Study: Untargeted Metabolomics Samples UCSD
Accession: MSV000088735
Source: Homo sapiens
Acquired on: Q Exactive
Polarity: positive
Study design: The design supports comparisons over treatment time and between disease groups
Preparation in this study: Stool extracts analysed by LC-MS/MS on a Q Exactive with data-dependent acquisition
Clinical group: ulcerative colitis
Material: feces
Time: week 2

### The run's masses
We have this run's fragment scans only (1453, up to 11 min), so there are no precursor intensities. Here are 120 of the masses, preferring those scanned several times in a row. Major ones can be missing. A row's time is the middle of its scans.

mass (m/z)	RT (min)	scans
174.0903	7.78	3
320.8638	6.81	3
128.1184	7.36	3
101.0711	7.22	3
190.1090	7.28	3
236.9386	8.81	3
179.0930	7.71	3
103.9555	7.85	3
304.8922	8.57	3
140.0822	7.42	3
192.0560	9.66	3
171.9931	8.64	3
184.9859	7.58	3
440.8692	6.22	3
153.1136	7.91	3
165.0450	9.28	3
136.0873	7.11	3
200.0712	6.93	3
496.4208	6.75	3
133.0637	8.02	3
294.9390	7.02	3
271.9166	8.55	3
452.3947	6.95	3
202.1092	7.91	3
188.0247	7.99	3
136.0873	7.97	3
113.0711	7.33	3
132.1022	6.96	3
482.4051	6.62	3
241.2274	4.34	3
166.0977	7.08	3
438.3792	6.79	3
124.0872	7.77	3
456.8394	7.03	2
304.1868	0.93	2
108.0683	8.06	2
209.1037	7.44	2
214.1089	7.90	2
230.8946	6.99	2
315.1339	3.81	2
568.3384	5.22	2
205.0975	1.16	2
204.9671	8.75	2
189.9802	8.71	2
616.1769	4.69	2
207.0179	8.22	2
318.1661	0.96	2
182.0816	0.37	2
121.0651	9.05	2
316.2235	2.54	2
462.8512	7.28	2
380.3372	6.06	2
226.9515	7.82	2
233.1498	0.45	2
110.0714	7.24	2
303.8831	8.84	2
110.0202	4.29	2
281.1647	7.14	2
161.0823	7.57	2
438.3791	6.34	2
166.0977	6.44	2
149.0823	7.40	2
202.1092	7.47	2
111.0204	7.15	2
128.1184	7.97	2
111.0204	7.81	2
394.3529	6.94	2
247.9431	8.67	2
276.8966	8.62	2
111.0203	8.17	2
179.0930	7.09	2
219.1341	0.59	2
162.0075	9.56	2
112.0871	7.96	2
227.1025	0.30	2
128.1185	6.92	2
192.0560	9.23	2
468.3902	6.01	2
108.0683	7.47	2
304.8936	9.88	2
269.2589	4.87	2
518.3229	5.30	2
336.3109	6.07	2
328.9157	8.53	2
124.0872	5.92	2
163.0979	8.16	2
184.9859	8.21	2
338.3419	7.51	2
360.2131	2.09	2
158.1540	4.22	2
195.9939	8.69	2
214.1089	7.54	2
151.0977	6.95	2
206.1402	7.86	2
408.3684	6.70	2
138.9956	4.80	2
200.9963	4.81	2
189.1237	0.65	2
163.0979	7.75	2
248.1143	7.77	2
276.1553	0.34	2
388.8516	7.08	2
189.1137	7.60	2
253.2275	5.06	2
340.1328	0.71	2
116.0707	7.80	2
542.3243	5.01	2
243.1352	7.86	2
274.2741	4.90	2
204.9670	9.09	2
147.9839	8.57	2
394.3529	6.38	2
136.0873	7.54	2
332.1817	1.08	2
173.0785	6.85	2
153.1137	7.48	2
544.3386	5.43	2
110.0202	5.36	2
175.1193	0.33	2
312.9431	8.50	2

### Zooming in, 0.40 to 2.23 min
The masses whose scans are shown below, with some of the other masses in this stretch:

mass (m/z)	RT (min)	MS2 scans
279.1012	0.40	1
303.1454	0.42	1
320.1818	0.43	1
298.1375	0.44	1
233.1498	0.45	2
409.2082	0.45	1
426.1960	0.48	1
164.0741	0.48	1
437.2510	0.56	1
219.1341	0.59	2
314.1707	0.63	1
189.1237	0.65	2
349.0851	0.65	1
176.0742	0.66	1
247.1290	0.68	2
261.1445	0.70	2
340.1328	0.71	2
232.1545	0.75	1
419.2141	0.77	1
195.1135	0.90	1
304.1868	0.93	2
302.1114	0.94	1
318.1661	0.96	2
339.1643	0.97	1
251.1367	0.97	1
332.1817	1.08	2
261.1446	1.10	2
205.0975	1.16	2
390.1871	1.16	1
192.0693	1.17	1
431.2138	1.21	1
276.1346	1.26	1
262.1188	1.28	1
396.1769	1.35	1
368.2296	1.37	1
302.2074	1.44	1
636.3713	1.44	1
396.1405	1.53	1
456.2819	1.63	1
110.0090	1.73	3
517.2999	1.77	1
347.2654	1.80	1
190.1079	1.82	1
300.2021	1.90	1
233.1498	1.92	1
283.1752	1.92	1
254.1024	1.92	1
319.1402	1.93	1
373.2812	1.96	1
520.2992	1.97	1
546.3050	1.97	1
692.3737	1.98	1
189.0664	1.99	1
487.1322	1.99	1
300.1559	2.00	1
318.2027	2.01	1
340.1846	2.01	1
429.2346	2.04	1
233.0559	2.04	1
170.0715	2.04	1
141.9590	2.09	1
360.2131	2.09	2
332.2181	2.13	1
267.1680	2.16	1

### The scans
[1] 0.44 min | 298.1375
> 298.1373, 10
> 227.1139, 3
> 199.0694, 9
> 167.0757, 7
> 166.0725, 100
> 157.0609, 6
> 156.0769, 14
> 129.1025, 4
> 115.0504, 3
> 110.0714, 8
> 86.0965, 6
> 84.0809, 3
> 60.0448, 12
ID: The ion is C11H21N3NaO5+. This ion alone may not settle the call.

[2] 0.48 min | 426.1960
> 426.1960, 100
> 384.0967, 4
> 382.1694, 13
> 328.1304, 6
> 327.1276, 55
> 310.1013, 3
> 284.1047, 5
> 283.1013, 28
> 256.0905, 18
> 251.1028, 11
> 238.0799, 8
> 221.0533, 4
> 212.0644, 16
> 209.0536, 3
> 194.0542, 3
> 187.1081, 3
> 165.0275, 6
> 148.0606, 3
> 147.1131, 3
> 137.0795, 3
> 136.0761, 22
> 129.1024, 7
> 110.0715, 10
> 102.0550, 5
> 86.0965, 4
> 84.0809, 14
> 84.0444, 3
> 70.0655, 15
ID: Ion C16H29N5NaO7+, likely [M+Na]+ of C16H29N5O7; structure open. Estimated probability 0.87. Likely class: Polypeptides. This ion alone may not settle the call.

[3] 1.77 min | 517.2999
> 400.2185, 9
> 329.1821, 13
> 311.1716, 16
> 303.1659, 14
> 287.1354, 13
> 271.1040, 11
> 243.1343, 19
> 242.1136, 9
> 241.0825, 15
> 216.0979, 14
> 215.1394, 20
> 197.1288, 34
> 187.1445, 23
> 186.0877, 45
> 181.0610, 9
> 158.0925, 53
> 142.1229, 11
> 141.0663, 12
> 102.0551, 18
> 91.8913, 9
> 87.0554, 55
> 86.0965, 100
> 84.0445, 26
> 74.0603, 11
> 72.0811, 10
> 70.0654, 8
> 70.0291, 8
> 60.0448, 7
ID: Ion C22H41N6O8+, likely [M+H]+ of C22H40N6O8; structure open. Estimated probability 0.90. Likely class: Carboxylic acids and derivatives.
Chance of each structure for C22H40N6O8 [M+H]+:
CC(C)CC(N)C(=O)NC(C(=O)NC(CC(N)=O)C(=O)NC(C)C(=O)NC(C(=O)O)C(C)C)C(C)O (in silico), p=10%
other, p=90%

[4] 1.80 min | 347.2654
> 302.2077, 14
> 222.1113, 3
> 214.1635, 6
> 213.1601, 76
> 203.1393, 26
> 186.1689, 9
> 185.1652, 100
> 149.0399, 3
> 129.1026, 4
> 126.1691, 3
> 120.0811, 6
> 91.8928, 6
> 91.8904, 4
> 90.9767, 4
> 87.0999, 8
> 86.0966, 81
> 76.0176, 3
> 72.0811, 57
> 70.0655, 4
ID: Ion formula probably C16H35N4O4+. Estimated probability 0.68.
Chance of each structure for C16H31N3O4 [M+NH4]+:
Ile-Val-Val, CCC(C)C(N)C(=O)NC(C(=O)NC(C(=O)O)C(C)C)C(C)C, p=8%
Val-Ile-Val, CCC(C)C(NC(=O)C(N)C(C)C)C(=O)NC(C(=O)O)C(C)C, p=5%
other, p=87%

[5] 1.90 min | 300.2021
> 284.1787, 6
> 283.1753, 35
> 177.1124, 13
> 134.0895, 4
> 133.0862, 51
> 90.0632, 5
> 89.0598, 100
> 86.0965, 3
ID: Tentatively Hexaethylene glycol, OCCOCCOCCOCCOCCOCCO (C12H26O7, [M+NH4]+). Estimated probability 0.67. Likely class: Organooxygen compounds.
Chance of each structure for C12H26O7 [M+NH4]+:
Hexaethylene glycol, OCCOCCOCCOCCOCCOCCO, p=67%
other, p=33%

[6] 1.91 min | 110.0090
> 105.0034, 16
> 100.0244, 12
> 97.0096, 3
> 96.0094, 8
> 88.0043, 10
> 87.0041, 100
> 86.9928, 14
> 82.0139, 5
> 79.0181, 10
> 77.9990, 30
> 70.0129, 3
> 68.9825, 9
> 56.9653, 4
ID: Reads as magnesium adduct ion (MgC3H4NO2+). Estimated probability 0.94.

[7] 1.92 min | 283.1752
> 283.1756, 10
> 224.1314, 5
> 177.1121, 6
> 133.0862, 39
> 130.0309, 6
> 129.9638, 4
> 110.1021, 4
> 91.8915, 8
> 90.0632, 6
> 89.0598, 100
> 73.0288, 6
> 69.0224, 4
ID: Elutes with scan 5, and together they fit one molecule, C12H26O7, as [M+NH4]+ there and [M+H]+ here. [M+H]+ of C12H26O7, probably Hexaethylene glycol, OCCOCCOCCOCCOCCOCCO. Estimated probability 0.80. Likely class: Organooxygen compounds.
Chance of each structure for C12H26O7 [M+H]+:
Hexaethylene glycol, OCCOCCOCCOCCOCCOCCO, p=80%
other, p=20%

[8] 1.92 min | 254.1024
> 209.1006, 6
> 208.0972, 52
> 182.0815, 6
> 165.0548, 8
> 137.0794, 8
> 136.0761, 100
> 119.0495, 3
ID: [M+H]+ of C12H15NO5, probably N-Lactoyl-tyrosine (N-Lac-Tyr), CC(O)C(=O)NC(Cc1ccc(O)cc1)C(=O)O. Estimated probability 0.75.
Chance of each structure for C12H15NO5 [M+H]+:
N-Lactoyl-tyrosine (N-Lac-Tyr), CC(O)C(=O)NC(Cc1ccc(O)cc1)C(=O)O, p=75%
other, p=25%

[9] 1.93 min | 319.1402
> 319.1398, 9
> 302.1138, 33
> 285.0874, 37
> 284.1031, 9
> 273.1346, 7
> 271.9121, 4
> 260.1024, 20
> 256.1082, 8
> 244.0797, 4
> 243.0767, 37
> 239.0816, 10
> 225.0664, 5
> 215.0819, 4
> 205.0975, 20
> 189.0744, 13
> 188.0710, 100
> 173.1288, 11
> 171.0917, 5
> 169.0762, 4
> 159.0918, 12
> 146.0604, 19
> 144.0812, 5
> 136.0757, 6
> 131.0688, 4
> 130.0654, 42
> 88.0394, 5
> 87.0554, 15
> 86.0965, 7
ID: Likely Asn-Trp, NC(=O)CC(N)C(=O)NC(Cc1c[nH]c2ccccc12)C(=O)O or a close isomer (C15H18N4O4, [M+H]+). Estimated probability 0.73.

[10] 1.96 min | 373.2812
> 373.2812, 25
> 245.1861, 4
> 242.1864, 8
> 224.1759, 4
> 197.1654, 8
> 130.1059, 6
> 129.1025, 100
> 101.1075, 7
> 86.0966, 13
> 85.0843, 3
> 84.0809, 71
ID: [M+H]+ of C18H36N4O4; a weak lead is Leu-Lys-Leu, CC(C)CC(N)C(=O)NC(CCCCN)C(=O)NC(CC(C)C)C(=O)O or something close to it. Estimated probability 0.52. Likely class: Polypeptides.

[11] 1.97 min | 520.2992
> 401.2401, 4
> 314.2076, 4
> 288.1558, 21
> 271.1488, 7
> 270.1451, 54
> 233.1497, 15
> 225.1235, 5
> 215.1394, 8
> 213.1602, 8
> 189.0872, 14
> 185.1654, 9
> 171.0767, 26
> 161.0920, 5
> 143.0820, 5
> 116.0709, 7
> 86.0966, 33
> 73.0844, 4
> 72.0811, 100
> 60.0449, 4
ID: [M+H]+ of C22H41N5O9; a weak lead is Seryl-Threonyl-Valyl-Leucyl-Threonine, CC(C)CC(NC(=O)C(NC(=O)C(NC(=O)C(N)CO)C(C)O)C(C)C)C(=O)NC(C(=O)O)C(C)O or something close to it. Estimated probability 0.52.

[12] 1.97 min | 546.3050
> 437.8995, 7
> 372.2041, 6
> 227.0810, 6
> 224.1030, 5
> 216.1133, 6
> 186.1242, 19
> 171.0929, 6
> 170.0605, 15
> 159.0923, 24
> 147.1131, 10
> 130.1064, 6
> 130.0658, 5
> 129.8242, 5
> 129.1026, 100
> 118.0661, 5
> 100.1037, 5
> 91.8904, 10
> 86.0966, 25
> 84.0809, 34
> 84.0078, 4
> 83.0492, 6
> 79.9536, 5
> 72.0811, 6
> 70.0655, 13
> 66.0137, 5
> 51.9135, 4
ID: By mass alone: 159.0923 C10H11N2+, 129.1026 C6H13N2O+, 86.0966 C5H12N+, 84.0809 C5H10N+, 70.0655 C4H8N+.

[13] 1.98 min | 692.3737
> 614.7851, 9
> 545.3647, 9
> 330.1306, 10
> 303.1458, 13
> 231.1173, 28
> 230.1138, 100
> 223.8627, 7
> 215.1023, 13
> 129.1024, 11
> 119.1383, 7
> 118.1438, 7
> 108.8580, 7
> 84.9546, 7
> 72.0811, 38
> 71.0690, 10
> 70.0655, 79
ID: By mass alone: 129.1024 C6H13N2O+, 72.0811 C4H10N+, 70.0655 C4H8N+.

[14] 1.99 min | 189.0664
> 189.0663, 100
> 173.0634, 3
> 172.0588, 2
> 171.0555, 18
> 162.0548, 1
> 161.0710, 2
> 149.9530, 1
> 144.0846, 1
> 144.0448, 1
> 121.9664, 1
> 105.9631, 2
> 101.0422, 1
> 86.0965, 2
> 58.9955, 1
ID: Ion formula probably C10H9N2O2+. Estimated probability 0.50.
Chance of each structure for C10H8N2O2 [M+H]+:
6-(6-oxo-1H-pyridin-2-yl)-1H-pyridin-2-one, O=c1cccc(-c2cccc(=O)[nH]2)[nH]1, p=31%
other, p=69%

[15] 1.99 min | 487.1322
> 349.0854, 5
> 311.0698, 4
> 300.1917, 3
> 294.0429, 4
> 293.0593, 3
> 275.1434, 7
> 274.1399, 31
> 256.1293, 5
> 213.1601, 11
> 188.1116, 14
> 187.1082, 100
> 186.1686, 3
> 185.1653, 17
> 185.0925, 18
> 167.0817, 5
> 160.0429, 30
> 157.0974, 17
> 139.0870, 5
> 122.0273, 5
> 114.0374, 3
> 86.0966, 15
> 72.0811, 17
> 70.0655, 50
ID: By mass alone: 157.0974 C7H13N2O2+, 86.0966 C5H12N+, 72.0811 C4H10N+, 70.0655 C4H8N+.

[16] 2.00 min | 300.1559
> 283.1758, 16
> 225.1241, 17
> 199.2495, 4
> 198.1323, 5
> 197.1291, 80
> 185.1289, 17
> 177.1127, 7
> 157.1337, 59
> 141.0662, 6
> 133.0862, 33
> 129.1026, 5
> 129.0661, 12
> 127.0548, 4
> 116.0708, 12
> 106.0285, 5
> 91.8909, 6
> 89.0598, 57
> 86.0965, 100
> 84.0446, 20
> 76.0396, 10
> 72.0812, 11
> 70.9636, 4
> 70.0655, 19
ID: Ion C13H22N3O5+, likely [M+H]+ of C13H21N3O5; structure open. A better scan would help confirm this. Estimated probability 0.75.

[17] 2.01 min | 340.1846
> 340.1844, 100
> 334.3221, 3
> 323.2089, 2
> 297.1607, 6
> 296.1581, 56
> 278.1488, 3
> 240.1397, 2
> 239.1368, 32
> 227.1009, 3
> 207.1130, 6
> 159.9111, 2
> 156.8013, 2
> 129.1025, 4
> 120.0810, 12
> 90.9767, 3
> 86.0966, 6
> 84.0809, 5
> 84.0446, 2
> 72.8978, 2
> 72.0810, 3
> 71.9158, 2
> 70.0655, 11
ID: Ion C14H27N3NaO5+, likely [M+Na]+ of C14H27N3O5; structure open. A better scan would help confirm this. Estimated probability 0.88.

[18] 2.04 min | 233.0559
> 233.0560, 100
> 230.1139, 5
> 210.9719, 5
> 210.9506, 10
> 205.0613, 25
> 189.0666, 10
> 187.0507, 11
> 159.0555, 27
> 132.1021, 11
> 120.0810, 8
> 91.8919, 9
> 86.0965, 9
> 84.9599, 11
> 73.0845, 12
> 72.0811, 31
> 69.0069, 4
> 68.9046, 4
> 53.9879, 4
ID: Precursor loses CO to 205.0613, CO2 to 189.0666, CH2O2 to 187.0507, C2H2O3 to 159.0555.

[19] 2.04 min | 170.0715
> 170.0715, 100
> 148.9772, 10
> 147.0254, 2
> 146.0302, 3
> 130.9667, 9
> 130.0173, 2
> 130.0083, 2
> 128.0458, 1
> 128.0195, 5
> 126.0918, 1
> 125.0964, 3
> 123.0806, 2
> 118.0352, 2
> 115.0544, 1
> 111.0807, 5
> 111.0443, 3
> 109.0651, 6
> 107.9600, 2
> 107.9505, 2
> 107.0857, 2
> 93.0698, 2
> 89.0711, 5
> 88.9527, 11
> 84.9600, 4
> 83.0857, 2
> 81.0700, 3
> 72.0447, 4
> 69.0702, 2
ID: By mass alone: 109.0651 C7H9O+, 107.0857 C8H11+, 93.0698 C7H9+, 81.0700 C6H9+, 69.0702 C5H9+.

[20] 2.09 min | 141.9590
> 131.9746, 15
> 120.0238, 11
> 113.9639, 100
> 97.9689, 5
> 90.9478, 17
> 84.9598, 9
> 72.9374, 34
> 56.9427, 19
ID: Likely inorganic or metal-containing ion. Estimated probability 0.80.

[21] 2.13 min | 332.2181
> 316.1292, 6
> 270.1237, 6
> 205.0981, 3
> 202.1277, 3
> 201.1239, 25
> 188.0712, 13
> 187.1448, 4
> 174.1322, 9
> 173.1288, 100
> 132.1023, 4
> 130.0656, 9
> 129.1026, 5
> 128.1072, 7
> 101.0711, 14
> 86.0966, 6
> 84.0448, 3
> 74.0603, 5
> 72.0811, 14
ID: Ion C15H30N3O5+, likely [M+H]+ of C15H29N3O5; structure open. Estimated probability 0.96.
Chance of each structure for C15H29N3O5 [M+H]+:
Thr-Val-Leu, CC(C)CC(NC(=O)C(NC(=O)C(N)C(C)O)C(C)C)C(=O)O, p=21%
Thr-Val-Ile, CCC(C)C(NC(=O)C(NC(=O)C(N)C(C)O)C(C)C)C(=O)O, p=9%
other, p=70%

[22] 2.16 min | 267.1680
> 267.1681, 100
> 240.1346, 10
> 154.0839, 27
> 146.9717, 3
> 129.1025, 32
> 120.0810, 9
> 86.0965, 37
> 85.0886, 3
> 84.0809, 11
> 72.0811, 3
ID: [M+Na]+ of C12H24N2O3; a weak lead is Leucylleucine, CC(C)CC(N)C(=O)NC(CC(C)C)C(=O)O or something close to it. Estimated probability 0.54.
Chance of each structure for C12H24N2O3 [M+Na]+:
Leucylleucine, CC(C)CC(N)C(=O)NC(CC(C)C)C(=O)O, p=41%
Isoleucylisoleucine, CCC(C)C(N)C(=O)NC(C(=O)O)C(C)CC, p=14%
H-Ile-Leu-OH, CCC(C)C(N)C(=O)NC(CC(C)C)C(=O)O, p=12%
H-Leu-Ile-OH, CCC(C)C(NC(=O)C(N)CC(C)C)C(=O)O, p=4%
other, p=29%

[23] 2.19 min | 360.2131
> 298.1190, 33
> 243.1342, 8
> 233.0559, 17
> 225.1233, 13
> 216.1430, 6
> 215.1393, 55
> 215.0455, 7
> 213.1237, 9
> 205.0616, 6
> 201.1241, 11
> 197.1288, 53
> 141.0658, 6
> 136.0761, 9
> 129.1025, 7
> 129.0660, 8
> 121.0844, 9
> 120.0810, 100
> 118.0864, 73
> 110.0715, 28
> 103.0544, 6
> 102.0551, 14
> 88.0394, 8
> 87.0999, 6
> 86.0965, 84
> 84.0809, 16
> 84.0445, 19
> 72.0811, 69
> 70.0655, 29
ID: [M+H]+ of C16H29N3O6; a weak lead is Glu-Ile-Val, CCC(C)C(NC(=O)C(N)CCC(=O)O)C(=O)NC(C(=O)O)C(C)C or something close to it. Estimated probability 0.51. Likely class: Polypeptides.
Chance of each structure for C16H29N3O6 [M+H]+:
Glu-Ile-Val, CCC(C)C(NC(=O)C(N)CCC(=O)O)C(=O)NC(C(=O)O)C(C)C, p=34%
Glu-Leu-Val, CC(C)CC(NC(=O)C(N)CCC(=O)O)C(=O)NC(C(=O)O)C(C)C, p=9%
other, p=57%

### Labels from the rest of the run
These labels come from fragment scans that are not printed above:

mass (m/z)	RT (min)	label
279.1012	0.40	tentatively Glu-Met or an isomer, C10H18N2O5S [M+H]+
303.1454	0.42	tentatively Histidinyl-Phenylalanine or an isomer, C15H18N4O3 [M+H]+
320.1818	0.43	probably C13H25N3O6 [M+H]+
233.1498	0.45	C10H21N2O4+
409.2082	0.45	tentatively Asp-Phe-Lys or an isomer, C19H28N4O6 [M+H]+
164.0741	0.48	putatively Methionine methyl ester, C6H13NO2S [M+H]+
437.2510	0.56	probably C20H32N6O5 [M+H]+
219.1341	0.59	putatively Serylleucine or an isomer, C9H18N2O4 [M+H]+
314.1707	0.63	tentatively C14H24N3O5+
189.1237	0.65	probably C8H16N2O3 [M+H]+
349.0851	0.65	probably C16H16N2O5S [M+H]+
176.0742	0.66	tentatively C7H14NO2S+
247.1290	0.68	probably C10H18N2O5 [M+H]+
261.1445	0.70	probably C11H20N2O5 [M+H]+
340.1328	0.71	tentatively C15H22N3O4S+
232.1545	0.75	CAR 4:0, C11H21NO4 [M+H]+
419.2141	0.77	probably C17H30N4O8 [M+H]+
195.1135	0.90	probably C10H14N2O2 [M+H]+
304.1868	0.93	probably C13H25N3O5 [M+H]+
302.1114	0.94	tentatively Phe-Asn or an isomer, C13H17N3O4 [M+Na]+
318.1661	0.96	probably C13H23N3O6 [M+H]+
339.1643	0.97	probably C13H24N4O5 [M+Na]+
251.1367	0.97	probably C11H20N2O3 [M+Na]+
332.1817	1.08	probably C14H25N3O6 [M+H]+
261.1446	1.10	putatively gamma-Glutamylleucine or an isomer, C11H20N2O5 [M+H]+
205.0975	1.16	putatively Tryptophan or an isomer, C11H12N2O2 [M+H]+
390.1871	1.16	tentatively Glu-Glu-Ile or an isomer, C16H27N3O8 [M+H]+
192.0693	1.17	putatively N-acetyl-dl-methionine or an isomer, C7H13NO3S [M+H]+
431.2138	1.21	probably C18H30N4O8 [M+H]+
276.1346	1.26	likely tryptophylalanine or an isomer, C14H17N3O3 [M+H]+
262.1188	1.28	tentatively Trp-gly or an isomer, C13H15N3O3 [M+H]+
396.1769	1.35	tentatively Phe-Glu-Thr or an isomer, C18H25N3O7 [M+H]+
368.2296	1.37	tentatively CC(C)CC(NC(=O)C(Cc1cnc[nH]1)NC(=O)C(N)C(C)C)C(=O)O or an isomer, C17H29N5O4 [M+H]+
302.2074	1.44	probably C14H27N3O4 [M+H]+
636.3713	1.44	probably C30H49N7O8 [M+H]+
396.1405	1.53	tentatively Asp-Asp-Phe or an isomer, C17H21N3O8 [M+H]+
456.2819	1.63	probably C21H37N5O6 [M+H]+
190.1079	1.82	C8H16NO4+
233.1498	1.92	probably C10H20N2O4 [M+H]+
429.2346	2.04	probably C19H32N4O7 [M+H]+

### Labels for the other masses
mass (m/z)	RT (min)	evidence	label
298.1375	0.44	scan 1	probably C11H21N3NaO5+
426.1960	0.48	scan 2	probably C16H29N5O7 [M+Na]+
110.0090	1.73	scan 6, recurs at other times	probably a magnesium adduct ion (perhaps background, or a peak's tail)
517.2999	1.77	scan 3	probably C22H40N6O8 [M+H]+
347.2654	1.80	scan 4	tentatively C16H35N4O4+
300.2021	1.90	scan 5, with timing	probably [M+NH4]+ of the molecule that gives 283.1752 (likely Hexaethylene glycol), usually a lab contaminant
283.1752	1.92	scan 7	likely Hexaethylene glycol, C12H26O7 [M+H]+, usually a lab contaminant
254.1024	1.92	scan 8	likely N-Lactoyl-tyrosine (N-Lac-Tyr), C12H15NO5 [M+H]+
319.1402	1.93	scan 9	likely Asn-Trp or an isomer, C15H18N4O4 [M+H]+
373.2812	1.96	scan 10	tentatively Leu-Lys-Leu or an isomer, C18H36N4O4 [M+H]+
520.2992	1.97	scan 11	tentatively Seryl-Threonyl-Valyl-Leucyl-Threonine or an isomer, C22H41N5O9 [M+H]+
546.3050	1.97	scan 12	no label
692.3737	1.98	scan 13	no label
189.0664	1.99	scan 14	tentatively C10H9N2O2+
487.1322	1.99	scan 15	no label
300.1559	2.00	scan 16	probably C13H21N3O5 [M+H]+
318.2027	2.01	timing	probably [M+H]+ of the molecule that gives 340.1846 (C14H27N3O5)
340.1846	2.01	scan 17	probably C14H27N3O5 [M+Na]+
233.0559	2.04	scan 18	no label
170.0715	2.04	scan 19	no label
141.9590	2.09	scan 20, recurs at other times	probably an inorganic or metal-containing ion (perhaps background, or a peak's tail)
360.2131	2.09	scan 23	tentatively Glu-Ile-Val or an isomer, C16H29N3O6 [M+H]+
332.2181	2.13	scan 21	probably C15H29N3O5 [M+H]+
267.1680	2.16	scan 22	tentatively Leucylleucine or an isomer, C12H24N2O3 [M+Na]+

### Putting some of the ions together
- At 1.92 min, 2 masses probably come from one molecule, likely Hexaethylene glycol (C12H26O7), usually a lab contaminant: 283.1752 [M+H]+ and 300.2021 [M+NH4]+.
- At 2.01 min, 2 masses probably come from one molecule, C14H27N3O5: 340.1846 [M+Na]+ and 318.2027 [M+H]+.